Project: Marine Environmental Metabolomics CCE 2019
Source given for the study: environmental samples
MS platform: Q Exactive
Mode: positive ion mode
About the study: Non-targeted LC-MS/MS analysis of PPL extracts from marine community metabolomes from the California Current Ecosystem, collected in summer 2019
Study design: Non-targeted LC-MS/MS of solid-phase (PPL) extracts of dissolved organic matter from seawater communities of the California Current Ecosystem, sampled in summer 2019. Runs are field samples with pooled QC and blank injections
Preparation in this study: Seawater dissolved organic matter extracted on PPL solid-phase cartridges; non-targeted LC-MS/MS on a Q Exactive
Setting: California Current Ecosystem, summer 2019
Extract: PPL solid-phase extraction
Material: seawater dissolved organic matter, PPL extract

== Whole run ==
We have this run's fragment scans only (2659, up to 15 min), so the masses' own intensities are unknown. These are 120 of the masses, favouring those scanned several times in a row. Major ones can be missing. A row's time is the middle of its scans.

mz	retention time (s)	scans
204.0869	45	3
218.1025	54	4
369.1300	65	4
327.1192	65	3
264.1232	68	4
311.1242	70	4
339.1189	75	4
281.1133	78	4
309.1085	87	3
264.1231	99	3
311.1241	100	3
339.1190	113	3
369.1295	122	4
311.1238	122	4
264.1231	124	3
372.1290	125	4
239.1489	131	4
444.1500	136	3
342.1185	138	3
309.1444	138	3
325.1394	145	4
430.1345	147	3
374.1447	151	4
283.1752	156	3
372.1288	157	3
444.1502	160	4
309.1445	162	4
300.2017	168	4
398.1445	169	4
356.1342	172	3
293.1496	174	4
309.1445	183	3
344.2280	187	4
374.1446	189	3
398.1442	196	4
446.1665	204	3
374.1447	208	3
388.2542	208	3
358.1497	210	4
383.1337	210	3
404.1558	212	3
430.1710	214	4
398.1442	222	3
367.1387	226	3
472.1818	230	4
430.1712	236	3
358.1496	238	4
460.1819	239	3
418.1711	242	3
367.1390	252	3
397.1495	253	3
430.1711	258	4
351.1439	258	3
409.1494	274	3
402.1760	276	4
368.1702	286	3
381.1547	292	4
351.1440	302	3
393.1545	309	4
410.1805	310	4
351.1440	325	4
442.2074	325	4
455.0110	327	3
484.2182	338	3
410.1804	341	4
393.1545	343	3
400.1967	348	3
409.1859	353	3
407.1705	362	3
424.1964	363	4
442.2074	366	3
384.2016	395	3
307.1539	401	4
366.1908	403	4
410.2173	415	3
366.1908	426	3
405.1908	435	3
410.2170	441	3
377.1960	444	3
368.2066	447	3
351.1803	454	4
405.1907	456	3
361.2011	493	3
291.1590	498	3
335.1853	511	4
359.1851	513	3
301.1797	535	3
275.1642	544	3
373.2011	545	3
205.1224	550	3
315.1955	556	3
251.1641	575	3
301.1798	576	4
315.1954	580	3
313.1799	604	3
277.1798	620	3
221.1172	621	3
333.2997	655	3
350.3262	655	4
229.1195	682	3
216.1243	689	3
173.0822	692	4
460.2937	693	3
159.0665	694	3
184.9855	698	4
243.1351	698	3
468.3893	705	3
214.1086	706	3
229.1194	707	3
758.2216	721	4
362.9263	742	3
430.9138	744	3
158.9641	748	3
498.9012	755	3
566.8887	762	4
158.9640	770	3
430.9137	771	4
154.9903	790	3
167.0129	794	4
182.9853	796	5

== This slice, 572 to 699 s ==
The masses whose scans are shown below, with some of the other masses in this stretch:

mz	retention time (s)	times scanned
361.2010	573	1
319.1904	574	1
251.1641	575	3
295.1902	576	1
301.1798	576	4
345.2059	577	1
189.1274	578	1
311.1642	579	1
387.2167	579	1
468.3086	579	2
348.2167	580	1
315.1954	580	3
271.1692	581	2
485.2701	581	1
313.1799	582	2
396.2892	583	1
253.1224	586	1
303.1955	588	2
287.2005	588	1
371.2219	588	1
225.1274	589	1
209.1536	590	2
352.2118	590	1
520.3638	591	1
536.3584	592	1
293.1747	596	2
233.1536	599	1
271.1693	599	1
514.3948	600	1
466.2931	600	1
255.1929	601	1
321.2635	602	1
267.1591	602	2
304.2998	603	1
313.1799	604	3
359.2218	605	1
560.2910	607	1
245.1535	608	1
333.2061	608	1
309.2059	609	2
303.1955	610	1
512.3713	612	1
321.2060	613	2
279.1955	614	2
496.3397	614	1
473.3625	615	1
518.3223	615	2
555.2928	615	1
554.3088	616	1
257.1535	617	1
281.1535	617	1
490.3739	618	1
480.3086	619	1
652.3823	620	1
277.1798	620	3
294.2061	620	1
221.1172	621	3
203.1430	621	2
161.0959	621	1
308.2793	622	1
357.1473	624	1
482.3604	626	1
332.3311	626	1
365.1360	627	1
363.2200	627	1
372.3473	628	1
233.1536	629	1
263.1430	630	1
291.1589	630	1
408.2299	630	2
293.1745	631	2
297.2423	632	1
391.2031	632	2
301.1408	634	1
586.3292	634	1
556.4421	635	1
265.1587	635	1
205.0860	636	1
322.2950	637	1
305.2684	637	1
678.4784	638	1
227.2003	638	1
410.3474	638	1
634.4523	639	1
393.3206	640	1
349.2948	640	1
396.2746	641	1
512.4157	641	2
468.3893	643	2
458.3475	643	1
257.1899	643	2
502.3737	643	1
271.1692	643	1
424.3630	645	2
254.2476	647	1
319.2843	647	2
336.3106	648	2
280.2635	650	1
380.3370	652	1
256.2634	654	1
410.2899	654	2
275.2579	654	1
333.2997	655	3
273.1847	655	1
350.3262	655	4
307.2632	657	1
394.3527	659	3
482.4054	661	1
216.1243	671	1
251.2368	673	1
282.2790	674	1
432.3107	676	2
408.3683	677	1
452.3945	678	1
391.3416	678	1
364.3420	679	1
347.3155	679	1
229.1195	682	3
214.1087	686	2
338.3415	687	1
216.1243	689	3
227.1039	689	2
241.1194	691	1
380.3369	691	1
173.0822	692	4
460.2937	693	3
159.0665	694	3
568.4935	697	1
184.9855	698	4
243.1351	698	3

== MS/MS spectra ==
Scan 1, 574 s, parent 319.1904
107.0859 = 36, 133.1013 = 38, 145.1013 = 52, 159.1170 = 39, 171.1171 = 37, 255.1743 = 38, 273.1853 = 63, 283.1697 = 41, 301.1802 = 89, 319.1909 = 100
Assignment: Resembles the [M+H]+ spectrum of parthenolide (C=C1C(=O)OC2C1CCC(C)=CCCC1(C)OC21, m/z 249.1485); the precursor differs by +C4H6O. So [M+H]+ of C19H26O4. The formula is firmer than the structure.
Peak formulas, by exact mass:
- m/z 107.0859 C8H11+
- m/z 171.1171 C13H15+
- m/z 255.1743 C18H23O+ loss of CH2O2 + H2O
- m/z 273.1853 C18H25O2+ loss of CH2O2
- m/z 283.1697 C19H23O2+ loss of 2 H2O
- m/z 301.1802 C19H25O3+ loss of H2O
- m/z 319.1909 precursor

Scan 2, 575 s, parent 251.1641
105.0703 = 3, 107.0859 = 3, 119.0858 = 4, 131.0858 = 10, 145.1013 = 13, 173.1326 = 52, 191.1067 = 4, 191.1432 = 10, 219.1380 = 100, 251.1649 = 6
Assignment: Ion C15H23O3+, likely [M+H]+ of C15H22O3; structure open.
Possible structures for C15H22O3 [M+H]+ (probability):
- 0.06 C=C1C2CCC(C)(C)C1CCC(=O)C2C(=O)OC
- 0.04 3-(2-adamantyl)-2-(methoxymethyl)prop-2-enoic acid, COCC(=CC1C2CC3CC(C2)CC1C3)C(=O)O
- 0.90 none of these
Peak formulas, by exact mass:
- m/z 131.0858 C10H11+
- m/z 173.1326 C13H17+ loss of C2H6O3
- m/z 191.1067 C12H15O2+ loss of C3H8O
- m/z 191.1432 C13H19O+ loss of C2H4O2
- m/z 219.1380 C14H19O2+ loss of CH4O
- m/z 251.1649 precursor

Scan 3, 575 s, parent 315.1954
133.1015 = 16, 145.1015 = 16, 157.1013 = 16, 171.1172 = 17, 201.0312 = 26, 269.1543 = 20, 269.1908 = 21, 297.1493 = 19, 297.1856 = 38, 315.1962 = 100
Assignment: Composition C20H27O3+; not identified further.
Peak formulas, by exact mass:
- m/z 171.1172 C13H15+
- m/z 269.1543 C18H21O2+ loss of C2H6O
- m/z 269.1908 C19H25O+ loss of CH2O2
- m/z 297.1856 C20H25O2+ loss of H2O
- m/z 315.1962 precursor

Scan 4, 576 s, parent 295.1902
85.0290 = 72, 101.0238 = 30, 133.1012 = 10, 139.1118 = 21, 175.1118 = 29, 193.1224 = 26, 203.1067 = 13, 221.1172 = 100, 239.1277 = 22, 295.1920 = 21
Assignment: Ion C17H27O4+, likely [M+H]+ of C17H26O4; structure open.
Peak formulas, by exact mass:
- m/z 85.0290 C4H5O2+
- m/z 101.0238 C4H5O3+
- m/z 139.1118 C9H15O+
- m/z 175.1118 C12H15O+
- m/z 193.1224 C12H17O2+
- m/z 221.1172 C13H17O3+ loss of C4H10O
- m/z 239.1277 C13H19O4+ loss of C4H8
- m/z 295.1920 precursor

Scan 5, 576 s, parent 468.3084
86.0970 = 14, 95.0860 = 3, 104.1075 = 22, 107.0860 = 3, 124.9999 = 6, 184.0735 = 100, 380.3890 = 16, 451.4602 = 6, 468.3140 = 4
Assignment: lysophosphatidylcholine; LPC 14:0; C22H46NO7P; [M+H]+. Branching and the place of the chain on the backbone are not determined.
Peak formulas, by exact mass:
- m/z 86.0970 C5H12N+
- m/z 104.1075 C5H14NO+
- m/z 124.9999 C2H6O4P+
- m/z 184.0735 C5H15NO4P+
- m/z 468.3140 precursor

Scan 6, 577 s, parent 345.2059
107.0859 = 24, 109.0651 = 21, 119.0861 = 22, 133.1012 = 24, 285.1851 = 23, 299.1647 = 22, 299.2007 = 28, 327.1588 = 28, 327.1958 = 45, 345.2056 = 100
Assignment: Composition C21H29O4+; not identified further.
Peak formulas, by exact mass:
- m/z 107.0859 C8H11+
- m/z 109.0651 C7H9O+
- m/z 119.0861 C9H11+
- m/z 285.1851 C19H25O2+ loss of C2H4O2
- m/z 299.1647 C19H23O3+ loss of C2H6O
- m/z 299.2007 C20H27O2+ loss of CH2O2
- m/z 327.1958 C21H27O3+ loss of H2O
- m/z 345.2056 precursor

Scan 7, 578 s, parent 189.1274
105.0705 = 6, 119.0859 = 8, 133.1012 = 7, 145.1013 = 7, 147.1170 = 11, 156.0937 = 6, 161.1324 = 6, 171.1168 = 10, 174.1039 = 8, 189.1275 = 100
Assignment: Composition C13H17O+; not identified further.
Peak formulas, by exact mass:
- m/z 105.0705 C8H9+ loss of C5H8O
- m/z 119.0859 C9H11+ loss of C4H6O
- m/z 147.1170 C11H15+ loss of C2H2O
- m/z 156.0937 C12H12+•
- m/z 161.1324 C12H17+ loss of CO
- m/z 171.1168 C13H15+ loss of H2O
- m/z 174.1039 C12H14O+•
- m/z 189.1275 precursor

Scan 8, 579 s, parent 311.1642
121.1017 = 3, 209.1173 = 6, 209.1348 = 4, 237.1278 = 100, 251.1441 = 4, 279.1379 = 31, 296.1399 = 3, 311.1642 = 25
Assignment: Composition C20H23O3+; not identified further.
Peak formulas, by exact mass:
- m/z 209.1173 C12H17O3+
- m/z 237.1278 C17H17O+ loss of C3H6O2
- m/z 251.1441 C18H19O+ loss of C2H4O2
- m/z 279.1379 C19H19O2+ loss of CH4O
- m/z 311.1642 precursor

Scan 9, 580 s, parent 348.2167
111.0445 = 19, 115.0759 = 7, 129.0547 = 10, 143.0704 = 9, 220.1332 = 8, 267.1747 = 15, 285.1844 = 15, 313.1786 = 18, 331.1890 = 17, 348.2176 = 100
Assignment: Composition C20H30NO4+; not identified further.
Peak formulas, by exact mass:
- m/z 111.0445 C6H7O2+
- m/z 115.0759 C6H11O2+
- m/z 129.0547 C6H9O3+
- m/z 143.0704 C7H11O3+
- m/z 220.1332 C13H18NO2+
- m/z 267.1747 C19H23O+
- m/z 348.2176 precursor

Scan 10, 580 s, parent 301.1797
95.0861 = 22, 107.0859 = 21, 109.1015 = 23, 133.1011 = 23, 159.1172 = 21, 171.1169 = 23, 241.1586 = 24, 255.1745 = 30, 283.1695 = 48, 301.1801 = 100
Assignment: Elutes with scan 1, and the two masses fit one molecule, C19H26O4, as [M+H]+ there and [M+H-H2O]+ here. So this ion is probably C19H25O3+.
Peak formulas, by exact mass:
- m/z 95.0861 C7H11+
- m/z 107.0859 C8H11+
- m/z 109.1015 C8H13+
- m/z 171.1169 C13H15+
- m/z 241.1586 C17H21O+ loss of C2H4O2
- m/z 255.1745 C18H23O+ loss of CH2O2
- m/z 283.1695 C19H23O2+ loss of H2O
- m/z 301.1801 precursor

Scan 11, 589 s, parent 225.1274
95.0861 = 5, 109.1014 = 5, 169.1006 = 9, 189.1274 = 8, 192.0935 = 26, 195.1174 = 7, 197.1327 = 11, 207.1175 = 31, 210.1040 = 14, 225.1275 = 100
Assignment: Composition C16H17O+; not identified further.
Peak formulas, by exact mass:
- m/z 95.0861 C7H11+
- m/z 109.1014 C8H13+
- m/z 192.0935 C15H12+•
- m/z 195.1174 C15H15+ loss of CH2O
- m/z 197.1327 C15H17+ loss of CO
- m/z 207.1175 C16H15+ loss of H2O
- m/z 210.1040 C15H14O+•
- m/z 225.1275 precursor

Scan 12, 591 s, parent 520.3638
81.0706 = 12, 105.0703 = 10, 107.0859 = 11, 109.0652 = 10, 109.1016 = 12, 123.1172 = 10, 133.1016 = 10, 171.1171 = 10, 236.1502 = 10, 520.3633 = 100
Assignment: Tentative composition C30H50NO6+.
Peak formulas, by exact mass:
- m/z 81.0706 C6H9+
- m/z 105.0703 C8H9+
- m/z 107.0859 C8H11+
- m/z 109.0652 C7H9O+
- m/z 109.1016 C8H13+
- m/z 123.1172 C9H15+
- m/z 171.1171 C13H15+
- m/z 236.1502 C10H22NO5+
- m/z 520.3633 precursor

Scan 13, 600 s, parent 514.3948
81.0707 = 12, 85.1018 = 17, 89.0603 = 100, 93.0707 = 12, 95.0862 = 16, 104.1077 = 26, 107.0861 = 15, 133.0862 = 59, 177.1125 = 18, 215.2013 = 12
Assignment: Composition C25H56NO9+; not identified further. Likely class: Organooxygen compounds.
Peak formulas, by exact mass:
- m/z 81.0707 C6H9+
- m/z 85.1018 C6H13+
- m/z 89.0603 C4H9O2+
- m/z 93.0707 C7H9+
- m/z 95.0862 C7H11+
- m/z 107.0861 C8H11+
- m/z 177.1125 C8H17O4+
- m/z 215.2013 C13H27O2+

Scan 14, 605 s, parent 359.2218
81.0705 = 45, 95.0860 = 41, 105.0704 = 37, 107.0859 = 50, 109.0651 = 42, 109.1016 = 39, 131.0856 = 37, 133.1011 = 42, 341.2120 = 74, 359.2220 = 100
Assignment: Composition C22H31O4+; not identified further.
Possible structures (probability):
- 0.16 Canrenoic acid, CC12CCC(=O)C=C1C=CC1C2CCC2(C)C1CCC2(O)CCC(=O)O as [M+H]+
- 0.04 Indoxamycin F, C=C1C(O)C(C)(C=CC(=O)O)C2C(C)=CC3(C)C(C(C)=CC)OC1C23C as [M+H]+
- 0.03 Indoxamycin E, CC(=CCO)C1OC2C(C)=CC(C)(C=CC(=O)O)C3C(C)=CC1(C)C23C as [M+H]+
- 0.03 CC1=C(C(C)OC=O)C2CC3OC34C(O)C(C(C)C)CC3OC34C2(C)CC1 as [M+H-H2O]+
- 0.74 none of these
Peak formulas, by exact mass:
- m/z 81.0705 C6H9+
- m/z 95.0860 C7H11+
- m/z 105.0704 C8H9+
- m/z 107.0859 C8H11+
- m/z 109.0651 C7H9O+
- m/z 109.1016 C8H13+
- m/z 131.0856 C10H11+
- m/z 341.2120 C22H29O3+ loss of H2O
- m/z 359.2220 precursor

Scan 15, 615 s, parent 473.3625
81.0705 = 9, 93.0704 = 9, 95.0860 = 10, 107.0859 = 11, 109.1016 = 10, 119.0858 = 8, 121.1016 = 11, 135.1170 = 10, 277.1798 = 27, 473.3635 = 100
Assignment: Composition C30H49O4+; not identified further.
Peak formulas, by exact mass:
- m/z 81.0705 C6H9+
- m/z 93.0704 C7H9+
- m/z 95.0860 C7H11+
- m/z 107.0859 C8H11+
- m/z 109.1016 C8H13+
- m/z 119.0858 C9H11+
- m/z 121.1016 C9H13+
- m/z 135.1170 C10H15+
- m/z 277.1798 C17H25O3+
- m/z 473.3635 precursor

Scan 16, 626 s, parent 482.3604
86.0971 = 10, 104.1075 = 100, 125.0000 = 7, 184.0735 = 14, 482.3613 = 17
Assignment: Likely the lipid LPC O-16:0 (C24H52NO6P, [M+H]+).
Peak formulas, by exact mass:
- m/z 86.0971 C5H12N+
- m/z 104.1075 C5H14NO+
- m/z 125.0000 C2H6O4P+
- m/z 184.0735 C5H15NO4P+
- m/z 482.3613 precursor

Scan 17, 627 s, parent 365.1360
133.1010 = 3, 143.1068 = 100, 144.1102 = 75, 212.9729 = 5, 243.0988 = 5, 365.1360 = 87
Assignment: Ion C20H22NaO5+, likely [M+Na]+ of C20H22O5; structure open.
Peak formulas, by exact mass:
- m/z 143.1068 C8H15O2+
- m/z 243.0988 C13H16NaO3+
- m/z 365.1360 precursor

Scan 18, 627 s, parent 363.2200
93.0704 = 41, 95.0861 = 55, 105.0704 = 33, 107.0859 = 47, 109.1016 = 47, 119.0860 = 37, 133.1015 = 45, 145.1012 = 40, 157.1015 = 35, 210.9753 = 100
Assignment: Fragments with one fitting formula: 119.0860 C9H11+, 109.1016 C8H13+, 107.0859 C8H11+, 105.0704 C8H9+, 95.0861 C7H11+, 93.0704 C7H9+. No confident formula. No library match.

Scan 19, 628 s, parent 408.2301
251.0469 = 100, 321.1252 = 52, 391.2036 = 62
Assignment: Ion C22H35NO4P+, likely [M+NH4]+ of C22H31O4P; structure open.
Peak formulas, by exact mass:
- m/z 251.0469 C12H12O4P+
- m/z 321.1252 C17H22O4P+ loss of C5H13N
- m/z 391.2036 C22H32O4P+ loss of NH3

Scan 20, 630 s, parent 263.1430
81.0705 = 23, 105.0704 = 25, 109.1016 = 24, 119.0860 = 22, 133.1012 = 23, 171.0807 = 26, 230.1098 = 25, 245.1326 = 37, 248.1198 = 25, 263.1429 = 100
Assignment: Composition C19H19O+; not identified further.
Peak formulas, by exact mass:
- m/z 81.0705 C6H9+
- m/z 105.0704 C8H9+
- m/z 109.1016 C8H13+
- m/z 119.0860 C9H11+
- m/z 171.0807 C12H11O+ loss of C7H8
- m/z 230.1098 C18H14+•
- m/z 245.1326 C19H17+ loss of H2O
- m/z 248.1198 C18H16O+•
- m/z 263.1429 precursor

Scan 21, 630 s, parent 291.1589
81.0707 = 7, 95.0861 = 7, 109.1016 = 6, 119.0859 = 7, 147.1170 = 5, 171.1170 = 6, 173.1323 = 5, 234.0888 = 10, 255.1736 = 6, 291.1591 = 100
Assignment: Ion C17H23O4+, likely [M+H]+ of C17H22O4; structure open.
Peak formulas, by exact mass:
- m/z 81.0707 C6H9+
- m/z 95.0861 C7H11+
- m/z 109.1016 C8H13+
- m/z 119.0859 C9H11+
- m/z 147.1170 C11H15+
- m/z 171.1170 C13H15+
- m/z 173.1323 C13H17+
- m/z 234.0888 C13H14O4+•
- m/z 291.1591 precursor

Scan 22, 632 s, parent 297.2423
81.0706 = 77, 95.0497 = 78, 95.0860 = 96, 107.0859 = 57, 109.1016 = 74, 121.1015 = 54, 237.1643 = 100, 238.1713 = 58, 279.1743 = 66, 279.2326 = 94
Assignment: Composition C18H33O3+; not identified further.
Peak formulas, by exact mass:
- m/z 81.0706 C6H9+
- m/z 95.0497 C6H7O+
- m/z 95.0860 C7H11+
- m/z 107.0859 C8H11+
- m/z 109.1016 C8H13+
- m/z 121.1015 C9H13+
- m/z 279.2326 C18H31O2+ loss of H2O

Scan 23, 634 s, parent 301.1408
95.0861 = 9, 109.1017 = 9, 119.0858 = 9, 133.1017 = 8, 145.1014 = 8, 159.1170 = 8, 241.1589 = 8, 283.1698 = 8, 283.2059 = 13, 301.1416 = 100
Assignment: Ion C16H22NaO4+, likely [M+Na]+ of C16H22O4; structure open.
Peak formulas, by exact mass:
- m/z 95.0861 C7H11+
- m/z 109.1017 C8H13+
- m/z 119.0858 C9H11+
- m/z 301.1416 precursor

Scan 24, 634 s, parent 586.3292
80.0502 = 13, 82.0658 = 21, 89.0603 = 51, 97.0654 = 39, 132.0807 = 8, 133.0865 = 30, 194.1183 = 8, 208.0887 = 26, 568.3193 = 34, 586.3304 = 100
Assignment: Losses from the precursor: H2O to 568.3193. Fragments with one fitting formula: 132.0807 C9H10N+, 97.0654 C6H9O+, 89.0603 C4H9O2+, 82.0658 C5H8N+. No confident formula. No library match.

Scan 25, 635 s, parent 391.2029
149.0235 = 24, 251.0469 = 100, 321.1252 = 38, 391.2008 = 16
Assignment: Elutes with scan 19, and together they fit one molecule, C22H31O4P, as [M+NH4]+ there and [M+H]+ here. So this ion is probably C22H32O4P+.
Possible structures for C22H31O4P [M+H]+ (probability):
- 0.11 bis[4-(2-methylbutan-2-yl)phenyl] hydrogen phosphate, CCC(C)(C)c1ccc(OP(=O)(O)Oc2ccc(C(C)(C)CC)cc2)cc1
- 0.89 none of these
Peak formulas, by exact mass:
- m/z 251.0469 C12H12O4P+
- m/z 321.1252 C17H22O4P+ loss of C5H10
- m/z 391.2008 precursor

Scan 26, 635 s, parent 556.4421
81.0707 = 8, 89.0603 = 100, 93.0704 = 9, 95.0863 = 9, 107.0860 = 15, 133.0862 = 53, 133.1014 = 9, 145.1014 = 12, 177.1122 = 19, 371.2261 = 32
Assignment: Ion C28H62NO9+, likely [M+NH4]+ of C28H58O9; structure open.
Possible structures for C28H58O9 [M+NH4]+ (probability):
- 0.11 Octaethylene glycol monododecyl ether, CCCCCCCCCCCCOCCOCCOCCOCCOCCOCCOCCOCCO
- 0.89 none of these
Peak formulas, by exact mass:
- m/z 81.0707 C6H9+
- m/z 89.0603 C4H9O2+
- m/z 93.0704 C7H9+
- m/z 95.0863 C7H11+
- m/z 107.0860 C8H11+
- m/z 177.1122 C8H17O4+

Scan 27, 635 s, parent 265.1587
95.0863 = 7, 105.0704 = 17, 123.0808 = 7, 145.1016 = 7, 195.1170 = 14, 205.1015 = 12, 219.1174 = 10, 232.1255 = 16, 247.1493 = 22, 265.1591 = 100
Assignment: Composition C19H21O+; not identified further.
Peak formulas, by exact mass:
- m/z 95.0863 C7H11+
- m/z 105.0704 C8H9+
- m/z 123.0808 C8H11O+
- m/z 195.1170 C15H15+ loss of C4H6O
- m/z 205.1015 C16H13+ loss of C3H8O
- m/z 219.1174 C17H15+ loss of C2H6O
- m/z 232.1255 C18H16+•
- m/z 247.1493 C19H19+ loss of H2O
- m/z 265.1591 precursor

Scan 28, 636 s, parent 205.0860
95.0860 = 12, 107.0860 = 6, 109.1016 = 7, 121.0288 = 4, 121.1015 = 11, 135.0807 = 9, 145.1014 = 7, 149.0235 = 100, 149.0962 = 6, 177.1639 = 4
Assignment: Tentatively Monobutyl phthalate, CCCCOC(=O)c1ccccc1C(=O)O (C12H14O4, [M+H-H2O]+).
Possible structures for C12H14O4 [M+H-H2O]+ (probability):
- 0.54 Monobutyl phthalate, CCCCOC(=O)c1ccccc1C(=O)O
- 0.46 none of these
Peak formulas, by exact mass:
- m/z 107.0860 C8H11+ loss of C4H2O3
- m/z 121.1015 C9H13+ loss of C3O3
- m/z 135.0807 C9H11O+ loss of C3H2O2
- m/z 149.0235 C8H5O3+ loss of C4H8
- m/z 149.0962 C10H13O+ loss of C2O2

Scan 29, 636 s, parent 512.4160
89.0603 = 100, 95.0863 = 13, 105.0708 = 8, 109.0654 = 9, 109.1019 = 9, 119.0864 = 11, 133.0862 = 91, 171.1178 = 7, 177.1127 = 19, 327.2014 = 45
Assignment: Tentative composition C26H58NO8+. A better scan would help confirm this.
Possible structures for C26H54O8 [M+NH4]+ (probability):
- 0.24 Dodecylheptaglycol, CCCCCCCCCCCCOCCOCCOCCOCCOCCOCCOCCO
- 0.76 none of these
Peak formulas, by exact mass:
- m/z 89.0603 C4H9O2+
- m/z 95.0863 C7H11+
- m/z 105.0708 C8H9+
- m/z 109.0654 C7H9O+
- m/z 109.1019 C8H13+
- m/z 119.0864 C9H11+
- m/z 171.1178 C13H15+
- m/z 177.1127 C8H17O4+
- m/z 327.2014 C14H31O8+

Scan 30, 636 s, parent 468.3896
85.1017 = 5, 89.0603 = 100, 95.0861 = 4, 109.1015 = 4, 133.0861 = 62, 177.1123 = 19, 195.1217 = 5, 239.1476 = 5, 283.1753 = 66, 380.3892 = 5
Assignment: Ion C24H54NO7+, likely [M+NH4]+ of C24H50O7; structure open.
Possible structures for C24H50O7 [M+NH4]+ (probability):
- 0.38 Hexaethylene glycol monododecyl ether, CCCCCCCCCCCCOCCOCCOCCOCCOCCOCCO
- 0.05 CCCCCCCCCCC(C)OCCOCCOCCOCCOCCOCCO (in silico)
- 0.57 none of these
Peak formulas, by exact mass:
- m/z 85.1017 C6H13+
- m/z 95.0861 C7H11+
- m/z 109.1015 C8H13+
- m/z 283.1753 C12H27O7+

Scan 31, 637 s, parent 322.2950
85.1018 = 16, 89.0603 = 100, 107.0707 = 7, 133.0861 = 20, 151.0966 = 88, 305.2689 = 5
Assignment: Tentatively 2-[2-(2-undecoxyethoxy)ethoxy]ethanol, CCCCCCCCCCCOCCOCCOCCO or a related isomer (C17H36O4, [M+NH4]+).
Peak formulas, by exact mass:
- m/z 85.1018 C6H13+
- m/z 107.0707 C4H11O3+
- m/z 151.0966 C6H15O4+
- m/z 305.2689 C17H37O4+ loss of NH3

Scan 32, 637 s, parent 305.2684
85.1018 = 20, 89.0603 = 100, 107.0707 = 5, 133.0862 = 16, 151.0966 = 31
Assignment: Comes out with scan 31, and the two masses fit one molecule, C17H36O4, as [M+NH4]+ there and [M+H]+ here. [M+H]+ of C17H36O4; probably 2-[2-(2-undecoxyethoxy)ethoxy]ethanol, CCCCCCCCCCCOCCOCCOCCO or a near isomer.
Peak formulas, by exact mass:
- m/z 85.1018 C6H13+
- m/z 107.0707 C4H11O3+
- m/z 151.0966 C6H15O4+

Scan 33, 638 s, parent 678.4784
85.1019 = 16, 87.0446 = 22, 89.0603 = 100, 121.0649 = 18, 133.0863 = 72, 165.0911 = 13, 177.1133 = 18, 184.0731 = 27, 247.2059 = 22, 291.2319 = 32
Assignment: Tentatively CCCCCCCCCc1ccc(OCCOCCOCCOCCOCCOCCOCCOCCOCCOCCO)cc1 or a related isomer (C35H64O11, [M+NH4]+).
Possible structures for C35H64O11 [M+NH4]+ (probability):
- 0.17 CCCCCCCCCc1ccc(OCCOCCOCCOCCOCCOCCOCCOCCOCCOCCO)cc1
- 0.14 CCCCCCC(C)(C)c1ccc(OCCOCCOCCOCCOCCOCCOCCOCCOCCOCCO)cc1
- 0.06 CC(C)CC(C)CC(C)c1ccc(OCCOCCOCCOCCOCCOCCOCCOCCOCCOCCO)cc1
- 0.63 none of these
Peak formulas, by exact mass:
- m/z 85.1019 C6H13+
- m/z 87.0446 C4H7O2+
- m/z 89.0603 C4H9O2+
- m/z 121.0649 C8H9O+
- m/z 165.0911 C10H13O2+
- m/z 177.1133 C8H17O4+
- m/z 247.2059 C17H27O+
- m/z 291.2319 C19H31O2+

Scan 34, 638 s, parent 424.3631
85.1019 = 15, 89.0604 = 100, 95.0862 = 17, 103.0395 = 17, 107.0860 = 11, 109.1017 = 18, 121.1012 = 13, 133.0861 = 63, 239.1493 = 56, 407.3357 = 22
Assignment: [M+NH4]+ of C22H46O6; probably Laureth-5, CCCCCCCCCCCCOCCOCCOCCOCCOCCO or a near isomer. Likely class: Organooxygen compounds.
Peak formulas, by exact mass:
- m/z 85.1019 C6H13+
- m/z 95.0862 C7H11+
- m/z 103.0395 C4H7O3+
- m/z 107.0860 C8H11+
- m/z 109.1017 C8H13+
- m/z 121.1012 C9H13+
- m/z 239.1493 C10H23O6+

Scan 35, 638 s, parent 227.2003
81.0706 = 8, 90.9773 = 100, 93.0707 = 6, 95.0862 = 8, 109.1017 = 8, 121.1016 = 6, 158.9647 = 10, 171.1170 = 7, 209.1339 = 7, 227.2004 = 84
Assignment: Tentative composition C14H27O2+.

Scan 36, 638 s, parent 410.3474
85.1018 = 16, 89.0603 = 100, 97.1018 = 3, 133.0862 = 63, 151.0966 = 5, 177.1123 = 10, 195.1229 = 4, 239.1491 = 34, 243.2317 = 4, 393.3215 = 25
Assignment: Tentatively 2-[2-[2-[2-(2-undecoxyethoxy)ethoxy]ethoxy]ethoxy]ethanol, CCCCCCCCCCCOCCOCCOCCOCCOCCO or a related isomer (C21H44O6, [M+NH4]+).
Peak formulas, by exact mass:
- m/z 85.1018 C6H13+
- m/z 151.0966 C6H15O4+
- m/z 195.1229 C8H19O5+
- m/z 239.1491 C10H23O6+
- m/z 393.3215 C21H45O6+ loss of NH3

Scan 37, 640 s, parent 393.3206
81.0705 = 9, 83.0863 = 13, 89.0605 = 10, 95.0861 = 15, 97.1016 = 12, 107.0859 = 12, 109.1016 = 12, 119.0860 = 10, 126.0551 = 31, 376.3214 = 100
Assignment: Comes out with scan 36, and the two masses fit one molecule, C21H44O6, as [M+NH4]+ there and [M+H]+ here. So this ion is probably C21H45O6+.

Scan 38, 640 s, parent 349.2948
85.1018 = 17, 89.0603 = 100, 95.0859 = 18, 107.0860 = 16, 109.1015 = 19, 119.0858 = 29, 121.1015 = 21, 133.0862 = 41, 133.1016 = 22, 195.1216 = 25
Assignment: Ion C19H41O5+, likely [M+H]+ of C19H40O5; structure open. A better scan would help confirm this.
Possible structures for C19H40O5 [M+H]+ (probability):
- 0.24 2-[2-[2-(2-undecoxyethoxy)ethoxy]ethoxy]ethanol, CCCCCCCCCCCOCCOCCOCCOCCO
- 0.76 none of these
Peak formulas, by exact mass:
- m/z 85.1018 C6H13+
- m/z 95.0859 C7H11+
- m/z 107.0860 C8H11+
- m/z 109.1015 C8H13+
- m/z 119.0858 C9H11+
- m/z 121.1015 C9H13+

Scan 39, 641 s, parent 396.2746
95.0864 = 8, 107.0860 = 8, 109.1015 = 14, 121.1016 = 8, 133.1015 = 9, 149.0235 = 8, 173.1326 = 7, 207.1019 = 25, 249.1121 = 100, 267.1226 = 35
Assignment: Ion C22H38NO5+, likely [M+NH4]+ of C22H34O5; structure open. Much of the strong signal is not assigned to this ion.

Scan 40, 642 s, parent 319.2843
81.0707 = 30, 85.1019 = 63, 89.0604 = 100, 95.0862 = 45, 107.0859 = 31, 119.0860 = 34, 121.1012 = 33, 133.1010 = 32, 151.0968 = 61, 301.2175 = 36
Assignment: Tentative composition C18H39O4+.
Peak formulas, by exact mass:
- m/z 81.0707 C6H9+
- m/z 85.1019 C6H13+
- m/z 95.0862 C7H11+
- m/z 107.0859 C8H11+
- m/z 119.0860 C9H11+
- m/z 121.1012 C9H13+
- m/z 151.0968 C6H15O4+

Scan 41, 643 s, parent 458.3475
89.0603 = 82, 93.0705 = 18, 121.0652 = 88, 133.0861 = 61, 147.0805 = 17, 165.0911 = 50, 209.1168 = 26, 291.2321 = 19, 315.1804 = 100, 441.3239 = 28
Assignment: Ion C25H48NO6+, likely [M+NH4]+ of C25H44O6; structure open. Likely class: Benzene and substituted derivatives.
Possible structures for C25H44O6 [M+NH4]+ (probability):
- 0.28 CCCCCCC(C)(C)c1ccc(OCCOCCOCCOCCOCCO)cc1
- 0.14 CCCCCCCCCc1ccc(OCCOCCOCCOCCOCCO)cc1
- 0.58 none of these
Peak formulas, by exact mass:
- m/z 93.0705 C7H9+
- m/z 121.0652 C8H9O+
- m/z 147.0805 C10H11O+
- m/z 165.0911 C10H13O2+
- m/z 209.1168 C12H17O3+
- m/z 315.1804 C16H27O6+

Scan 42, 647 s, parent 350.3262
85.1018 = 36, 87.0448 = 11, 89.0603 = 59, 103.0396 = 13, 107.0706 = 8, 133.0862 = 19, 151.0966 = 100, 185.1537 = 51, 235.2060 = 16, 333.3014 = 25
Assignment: Tentatively 2-[2-(2-tridecoxyethoxy)ethoxy]ethanol, CCCCCCCCCCCCCOCCOCCOCCO or a related isomer (C19H40O4, [M+NH4]+). Likely class: Organooxygen compounds.
Peak formulas, by exact mass:
- m/z 85.1018 C6H13+
- m/z 87.0448 C4H7O2+
- m/z 103.0396 C4H7O3+
- m/z 107.0706 C4H11O3+
- m/z 151.0966 C6H15O4+
- m/z 185.1537 C11H21O2+
- m/z 333.3014 C19H41O4+ loss of NH3

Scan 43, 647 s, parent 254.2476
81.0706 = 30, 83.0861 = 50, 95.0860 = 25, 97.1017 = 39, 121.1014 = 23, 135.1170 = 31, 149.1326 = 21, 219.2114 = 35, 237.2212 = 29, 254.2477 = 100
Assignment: Ion C16H32NO+, likely [M+H]+ of C16H31NO; structure open.
Peak formulas, by exact mass:
- m/z 81.0706 C6H9+
- m/z 83.0861 C6H11+
- m/z 95.0860 C7H11+
- m/z 97.1017 C7H13+
- m/z 121.1014 C9H13+
- m/z 135.1170 C10H15+
- m/z 219.2114 C16H27+ loss of H2O + NH3
- m/z 237.2212 C16H29O+ loss of NH3
- m/z 254.2477 precursor

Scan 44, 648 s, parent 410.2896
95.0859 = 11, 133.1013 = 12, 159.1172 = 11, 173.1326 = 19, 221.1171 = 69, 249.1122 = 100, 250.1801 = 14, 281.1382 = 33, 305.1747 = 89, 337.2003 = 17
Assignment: Tentative composition C23H40NO5+.

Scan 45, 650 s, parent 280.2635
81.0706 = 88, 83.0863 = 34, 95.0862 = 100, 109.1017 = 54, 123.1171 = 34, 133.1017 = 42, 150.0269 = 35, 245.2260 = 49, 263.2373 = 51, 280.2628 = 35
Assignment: Likely the lipid FA 18:2 amide (C18H33NO, [M+H]+).
Peak formulas, by exact mass:
- m/z 81.0706 C6H9+
- m/z 83.0863 C6H11+
- m/z 95.0862 C7H11+
- m/z 109.1017 C8H13+
- m/z 123.1171 C9H15+
- m/z 245.2260 C18H29+ loss of H2O + NH3
- m/z 263.2373 C18H31O+ loss of NH3
- m/z 280.2628 precursor

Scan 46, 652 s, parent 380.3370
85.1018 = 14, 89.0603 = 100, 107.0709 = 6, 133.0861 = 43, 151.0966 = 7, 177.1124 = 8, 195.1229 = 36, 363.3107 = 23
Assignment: [M+NH4]+ of C20H42O5; probably 3,6,9,12-Tetraoxatetracosan-1-ol, CCCCCCCCCCCCOCCOCCOCCOCCO or a near isomer. Likely class: Organooxygen compounds.
Peak formulas, by exact mass:
- m/z 85.1018 C6H13+
- m/z 107.0709 C4H11O3+
- m/z 151.0966 C6H15O4+
- m/z 195.1229 C8H19O5+
- m/z 363.3107 C20H43O5+ loss of NH3

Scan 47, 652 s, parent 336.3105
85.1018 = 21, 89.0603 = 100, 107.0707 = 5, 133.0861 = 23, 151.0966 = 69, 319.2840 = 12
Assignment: [M+NH4]+ of C18H38O4; probably Triethylene Glycol Monododecyl Ether, CCCCCCCCCCCCOCCOCCOCCO or a near isomer.
Peak formulas, by exact mass:
- m/z 85.1018 C6H13+
- m/z 107.0707 C4H11O3+
- m/z 151.0966 C6H15O4+
- m/z 319.2840 C18H39O4+ loss of NH3

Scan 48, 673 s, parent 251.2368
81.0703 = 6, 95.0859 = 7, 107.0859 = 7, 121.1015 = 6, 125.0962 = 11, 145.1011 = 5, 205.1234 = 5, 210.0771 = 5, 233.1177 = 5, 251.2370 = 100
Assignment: Tentative composition C17H31O+.

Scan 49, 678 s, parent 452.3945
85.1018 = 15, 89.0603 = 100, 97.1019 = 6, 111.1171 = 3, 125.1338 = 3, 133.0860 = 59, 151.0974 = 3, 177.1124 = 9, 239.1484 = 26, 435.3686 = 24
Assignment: Ion C24H54NO6+, likely [M+NH4]+ of C24H50O6; structure open.
Possible structures for C24H50O6 [M+NH4]+ (probability):
- 0.54 CCCCCCCCCCCCCCOCCOCCOCCOCCOCCO
- 0.46 none of these
Peak formulas, by exact mass:
- m/z 85.1018 C6H13+
- m/z 97.1019 C7H13+
- m/z 435.3686 C24H51O6+ loss of NH3

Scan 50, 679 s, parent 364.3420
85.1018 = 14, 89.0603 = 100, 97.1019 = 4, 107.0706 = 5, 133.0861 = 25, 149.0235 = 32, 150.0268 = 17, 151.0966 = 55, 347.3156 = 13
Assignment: Ion C20H46NO4+, likely [M+NH4]+ of C20H42O4; structure open.
Possible structures for C20H42O4 [M+NH4]+ (probability):
- 0.30 2-[2-(2-tetradecoxyethoxy)ethoxy]ethanol, CCCCCCCCCCCCCCOCCOCCOCCO
- 0.70 none of these
Peak formulas, by exact mass:
- m/z 85.1018 C6H13+
- m/z 107.0706 C4H11O3+
- m/z 151.0966 C6H15O4+
- m/z 347.3156 C20H43O4+ loss of NH3

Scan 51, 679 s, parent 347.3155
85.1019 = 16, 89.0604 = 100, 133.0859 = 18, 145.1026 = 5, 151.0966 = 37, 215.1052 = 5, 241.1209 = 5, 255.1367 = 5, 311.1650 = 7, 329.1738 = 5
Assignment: Comes out with scan 50, and together they fit one molecule, C20H42O4, as [M+NH4]+ there and [M+H]+ here. [M+H]+ of C20H42O4; probably 2-[2-(2-tetradecoxyethoxy)ethoxy]ethanol, CCCCCCCCCCCCCCOCCOCCOCCO or a near isomer.
Peak formulas, by exact mass:
- m/z 85.1019 C6H13+
- m/z 151.0966 C6H15O4+

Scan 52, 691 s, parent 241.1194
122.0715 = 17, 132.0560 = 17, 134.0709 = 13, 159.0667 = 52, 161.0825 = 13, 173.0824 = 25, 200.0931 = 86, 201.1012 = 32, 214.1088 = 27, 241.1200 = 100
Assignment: Composition C12H13N6+; not identified further. Another ion of the same compound would help confirm this.
Peak formulas, by exact mass:
- m/z 122.0715 C6H8N3+
- m/z 132.0560 C7H6N3+
- m/z 134.0709 C7H8N3+
- m/z 159.0667 C8H7N4+ loss of C4H6N2
- m/z 161.0825 C8H9N4+ loss of C4H4N2
- m/z 173.0824 C9H9N4+ loss of C3H4N2
- m/z 200.0931 C10H10N5+ loss of C2H3N
- m/z 201.1012 C10H11N5+•
- m/z 214.1088 C11H12N5+ loss of HCN
- m/z 241.1200 precursor

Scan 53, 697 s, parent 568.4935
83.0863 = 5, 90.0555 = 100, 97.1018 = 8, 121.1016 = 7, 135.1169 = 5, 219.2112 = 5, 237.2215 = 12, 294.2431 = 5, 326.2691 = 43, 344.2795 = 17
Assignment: Composition C34H66NO5+; not identified further. Likely class: Carboxylic acids and derivatives.
Peak formulas, by exact mass:
- m/z 83.0863 C6H11+
- m/z 90.0555 C3H8NO2+
- m/z 97.1018 C7H13+
- m/z 121.1016 C9H13+
- m/z 135.1169 C10H15+
- m/z 219.2112 C16H27+
- m/z 237.2215 C16H29O+
- m/z 294.2431 C18H32NO2+
- m/z 326.2691 C19H36NO3+
- m/z 344.2795 C19H38NO4+

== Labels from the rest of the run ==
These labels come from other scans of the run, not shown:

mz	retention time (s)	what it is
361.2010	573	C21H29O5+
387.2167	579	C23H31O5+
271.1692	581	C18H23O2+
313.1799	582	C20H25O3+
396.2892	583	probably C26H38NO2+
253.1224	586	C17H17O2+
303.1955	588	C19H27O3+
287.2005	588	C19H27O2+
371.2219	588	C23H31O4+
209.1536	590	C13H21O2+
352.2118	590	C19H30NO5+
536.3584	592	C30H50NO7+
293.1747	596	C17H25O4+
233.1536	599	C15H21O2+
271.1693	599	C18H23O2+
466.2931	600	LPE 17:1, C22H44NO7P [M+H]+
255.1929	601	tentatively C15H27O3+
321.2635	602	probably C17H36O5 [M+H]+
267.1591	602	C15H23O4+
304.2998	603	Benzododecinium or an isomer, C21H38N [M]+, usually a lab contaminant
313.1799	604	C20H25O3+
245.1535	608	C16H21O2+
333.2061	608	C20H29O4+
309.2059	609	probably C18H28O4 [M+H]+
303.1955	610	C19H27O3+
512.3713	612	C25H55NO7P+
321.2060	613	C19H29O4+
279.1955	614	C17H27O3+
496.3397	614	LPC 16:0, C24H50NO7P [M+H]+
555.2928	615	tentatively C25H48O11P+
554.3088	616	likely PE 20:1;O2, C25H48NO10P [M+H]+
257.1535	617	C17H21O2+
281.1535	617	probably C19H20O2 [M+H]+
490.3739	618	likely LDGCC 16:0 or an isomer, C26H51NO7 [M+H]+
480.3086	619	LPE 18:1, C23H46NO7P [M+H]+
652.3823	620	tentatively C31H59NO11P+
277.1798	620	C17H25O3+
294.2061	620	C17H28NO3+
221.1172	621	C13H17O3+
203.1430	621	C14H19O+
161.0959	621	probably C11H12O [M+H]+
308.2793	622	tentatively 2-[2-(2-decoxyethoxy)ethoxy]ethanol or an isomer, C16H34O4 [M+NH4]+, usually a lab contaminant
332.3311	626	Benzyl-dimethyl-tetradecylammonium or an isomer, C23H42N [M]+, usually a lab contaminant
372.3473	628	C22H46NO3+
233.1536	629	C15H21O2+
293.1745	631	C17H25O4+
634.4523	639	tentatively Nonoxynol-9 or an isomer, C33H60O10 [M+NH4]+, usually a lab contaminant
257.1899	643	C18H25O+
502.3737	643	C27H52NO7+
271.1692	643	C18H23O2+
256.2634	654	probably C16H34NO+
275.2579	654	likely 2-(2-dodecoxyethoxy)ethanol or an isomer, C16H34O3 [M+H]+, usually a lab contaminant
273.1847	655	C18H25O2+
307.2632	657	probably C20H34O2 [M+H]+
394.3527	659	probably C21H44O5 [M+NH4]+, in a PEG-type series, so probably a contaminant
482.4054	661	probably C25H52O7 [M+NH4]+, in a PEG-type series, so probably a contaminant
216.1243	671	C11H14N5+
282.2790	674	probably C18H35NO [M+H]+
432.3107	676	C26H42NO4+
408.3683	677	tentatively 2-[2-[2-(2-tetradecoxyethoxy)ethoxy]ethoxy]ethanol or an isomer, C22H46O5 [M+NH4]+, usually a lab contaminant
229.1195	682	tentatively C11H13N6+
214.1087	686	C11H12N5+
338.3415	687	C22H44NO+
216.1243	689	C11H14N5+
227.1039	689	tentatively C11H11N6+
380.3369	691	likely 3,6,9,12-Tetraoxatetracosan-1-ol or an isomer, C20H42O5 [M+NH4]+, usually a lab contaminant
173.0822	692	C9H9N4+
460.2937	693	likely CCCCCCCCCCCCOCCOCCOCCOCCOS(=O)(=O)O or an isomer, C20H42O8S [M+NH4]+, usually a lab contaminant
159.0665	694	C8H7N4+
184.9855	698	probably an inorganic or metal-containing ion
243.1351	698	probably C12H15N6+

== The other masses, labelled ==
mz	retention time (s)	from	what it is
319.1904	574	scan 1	probably C19H26O4 [M+H]+
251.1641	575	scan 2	probably C15H22O3 [M+H]+
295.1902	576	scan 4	probably C17H26O4 [M+H]+
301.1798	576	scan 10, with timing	probably [M+H-H2O]+ of the molecule that gives 319.1904 (C19H26O4)
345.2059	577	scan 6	C21H29O4+
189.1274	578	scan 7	C13H17O+
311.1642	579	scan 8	C20H23O3+
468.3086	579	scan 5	LPC 14:0, C22H46NO7P [M+H]+
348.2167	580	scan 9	C20H30NO4+
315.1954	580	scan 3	C20H27O3+
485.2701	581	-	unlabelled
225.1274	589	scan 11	C16H17O+
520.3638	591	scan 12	tentatively C30H50NO6+
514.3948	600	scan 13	C25H56NO9+
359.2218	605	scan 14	C22H31O4+
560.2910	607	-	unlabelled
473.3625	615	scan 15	C30H49O4+
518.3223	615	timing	probably [M+Na]+ of the molecule that gives 496.3397 (LPC 16:0)
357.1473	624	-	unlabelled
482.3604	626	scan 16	likely LPC O-16:0, C24H52NO6P [M+H]+
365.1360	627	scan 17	probably C20H22O5 [M+Na]+
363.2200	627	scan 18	unlabelled
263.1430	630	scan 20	C19H19O+
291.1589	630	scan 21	probably C17H22O4 [M+H]+
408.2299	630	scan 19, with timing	probably [M+NH4]+ of the molecule that gives 391.2031 (C22H31O4P)
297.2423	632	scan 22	C18H33O3+
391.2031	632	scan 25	probably C22H31O4P [M+H]+
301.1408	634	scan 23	probably C16H22O4 [M+Na]+
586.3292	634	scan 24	unlabelled
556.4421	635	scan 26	probably C28H58O9 [M+NH4]+, in a PEG-type series, so probably a contaminant
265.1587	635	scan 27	C19H21O+
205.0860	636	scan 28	tentatively Monobutyl phthalate, C12H14O4 [M+H-H2O]+, usually a lab contaminant
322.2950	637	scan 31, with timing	probably [M+NH4]+ of the molecule that gives 305.2684 (likely 2-[2-(2-undecoxyethoxy)ethoxy]ethanol or an isomer), usually a lab contaminant
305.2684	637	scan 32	likely 2-[2-(2-undecoxyethoxy)ethoxy]ethanol or an isomer, C17H36O4 [M+H]+, usually a lab contaminant
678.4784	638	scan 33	tentatively CCCCCCCCCc1ccc(OCCOCCOCCOCCOCCOCCOCCOCCOCCOCCO)cc1 or an isomer, C35H64O11 [M+NH4]+, usually a lab contaminant
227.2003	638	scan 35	tentatively C14H27O2+
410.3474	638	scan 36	tentatively 2-[2-[2-[2-(2-undecoxyethoxy)ethoxy]ethoxy]ethoxy]ethanol or an isomer, C21H44O6 [M+NH4]+, usually a lab contaminant
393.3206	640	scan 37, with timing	probably [M+H]+ of the molecule that gives 410.3474 (C21H44O6), usually a lab contaminant
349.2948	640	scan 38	probably C19H40O5 [M+H]+
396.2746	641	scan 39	probably C22H34O5 [M+NH4]+ (the spectrum may be mixed)
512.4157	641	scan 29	tentatively C26H58NO8+, in a PEG-type series, so probably a contaminant
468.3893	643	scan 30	probably C24H50O7 [M+NH4]+, in a PEG-type series, so probably a contaminant
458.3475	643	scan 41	probably C25H44O6 [M+NH4]+
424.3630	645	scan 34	likely Laureth-5 or an isomer, C22H46O6 [M+NH4]+, usually a lab contaminant
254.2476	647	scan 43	probably C16H31NO [M+H]+
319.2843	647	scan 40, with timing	probably [M+H]+ of the molecule that gives 336.3106 (likely Triethylene Glycol Monododecyl Ether or an isomer), usually a lab contaminant
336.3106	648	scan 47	likely Triethylene Glycol Monododecyl Ether or an isomer, C18H38O4 [M+NH4]+, usually a lab contaminant
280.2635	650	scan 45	likely FA 18:2 amide, C18H33NO [M+H]+
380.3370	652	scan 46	likely 3,6,9,12-Tetraoxatetracosan-1-ol or an isomer, C20H42O5 [M+NH4]+, usually a lab contaminant
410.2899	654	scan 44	tentatively C23H40NO5+
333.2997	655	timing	probably [M+H]+ of the molecule that gives 350.3262 (tentatively 2-[2-(2-tridecoxyethoxy)ethoxy]ethanol or an isomer), usually a lab contaminant
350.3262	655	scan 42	tentatively 2-[2-(2-tridecoxyethoxy)ethoxy]ethanol or an isomer, C19H40O4 [M+NH4]+, usually a lab contaminant
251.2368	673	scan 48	tentatively C17H31O+
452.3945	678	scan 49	probably C24H50O6 [M+NH4]+
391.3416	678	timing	probably [M+H]+ of the molecule that gives 408.3683 (C22H46O5), usually a lab contaminant
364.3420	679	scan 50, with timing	probably [M+NH4]+ of the molecule that gives 347.3155 (likely 2-[2-(2-tetradecoxyethoxy)ethoxy]ethanol or an isomer), usually a lab contaminant
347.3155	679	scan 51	likely 2-[2-(2-tetradecoxyethoxy)ethoxy]ethanol or an isomer, C20H42O4 [M+H]+, usually a lab contaminant
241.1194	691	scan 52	probably C12H13N6+
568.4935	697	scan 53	C34H66NO5+

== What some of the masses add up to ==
- At 574 s, 2 masses probably come from one molecule, C19H26O4: 319.1904 [M+H]+ and 301.1798 [M+H-H2O]+.
- At 614 s, 2 masses probably come from one molecule, LPC 16:0 (C24H50NO7P): 496.3397 [M+H]+ and 518.3223 [M+Na]+.
- At 632 s, 2 masses probably come from one molecule, C22H31O4P: 391.2031 [M+H]+ and 408.2299 [M+NH4]+.
- At 637 s, 2 masses probably come from one molecule, likely 2-[2-(2-undecoxyethoxy)ethoxy]ethanol or an isomer (C17H36O4), usually a lab contaminant: 305.2684 [M+H]+ and 322.2950 [M+NH4]+.
- At 638 s, 2 masses probably come from one molecule, tentatively 2-[2-[2-[2-(2-undecoxyethoxy)ethoxy]ethoxy]ethoxy]ethanol or an isomer (C21H44O6), usually a lab contaminant: 410.3474 [M+NH4]+ and 393.3206 [M+H]+.
- At 648 s, 2 masses probably come from one molecule, likely Triethylene Glycol Monododecyl Ether or an isomer (C18H38O4), usually a lab contaminant: 336.3106 [M+NH4]+ and 319.2843 [M+H]+.
- At 655 s, 2 masses probably come from one molecule, tentatively 2-[2-(2-tridecoxyethoxy)ethoxy]ethanol or an isomer (C19H40O4), usually a lab contaminant: 350.3262 [M+NH4]+ and 333.2997 [M+H]+.
- At 677 s, 2 masses probably come from one molecule, tentatively 2-[2-[2-(2-tetradecoxyethoxy)ethoxy]ethoxy]ethanol or an isomer (C22H46O5), usually a lab contaminant: 408.3683 [M+NH4]+ and 391.3416 [M+H]+.
- At 679 s, 2 masses probably come from one molecule, likely 2-[2-(2-tetradecoxyethoxy)ethoxy]ethanol or an isomer (C20H42O4), usually a lab contaminant: 347.3155 [M+H]+ and 364.3420 [M+NH4]+.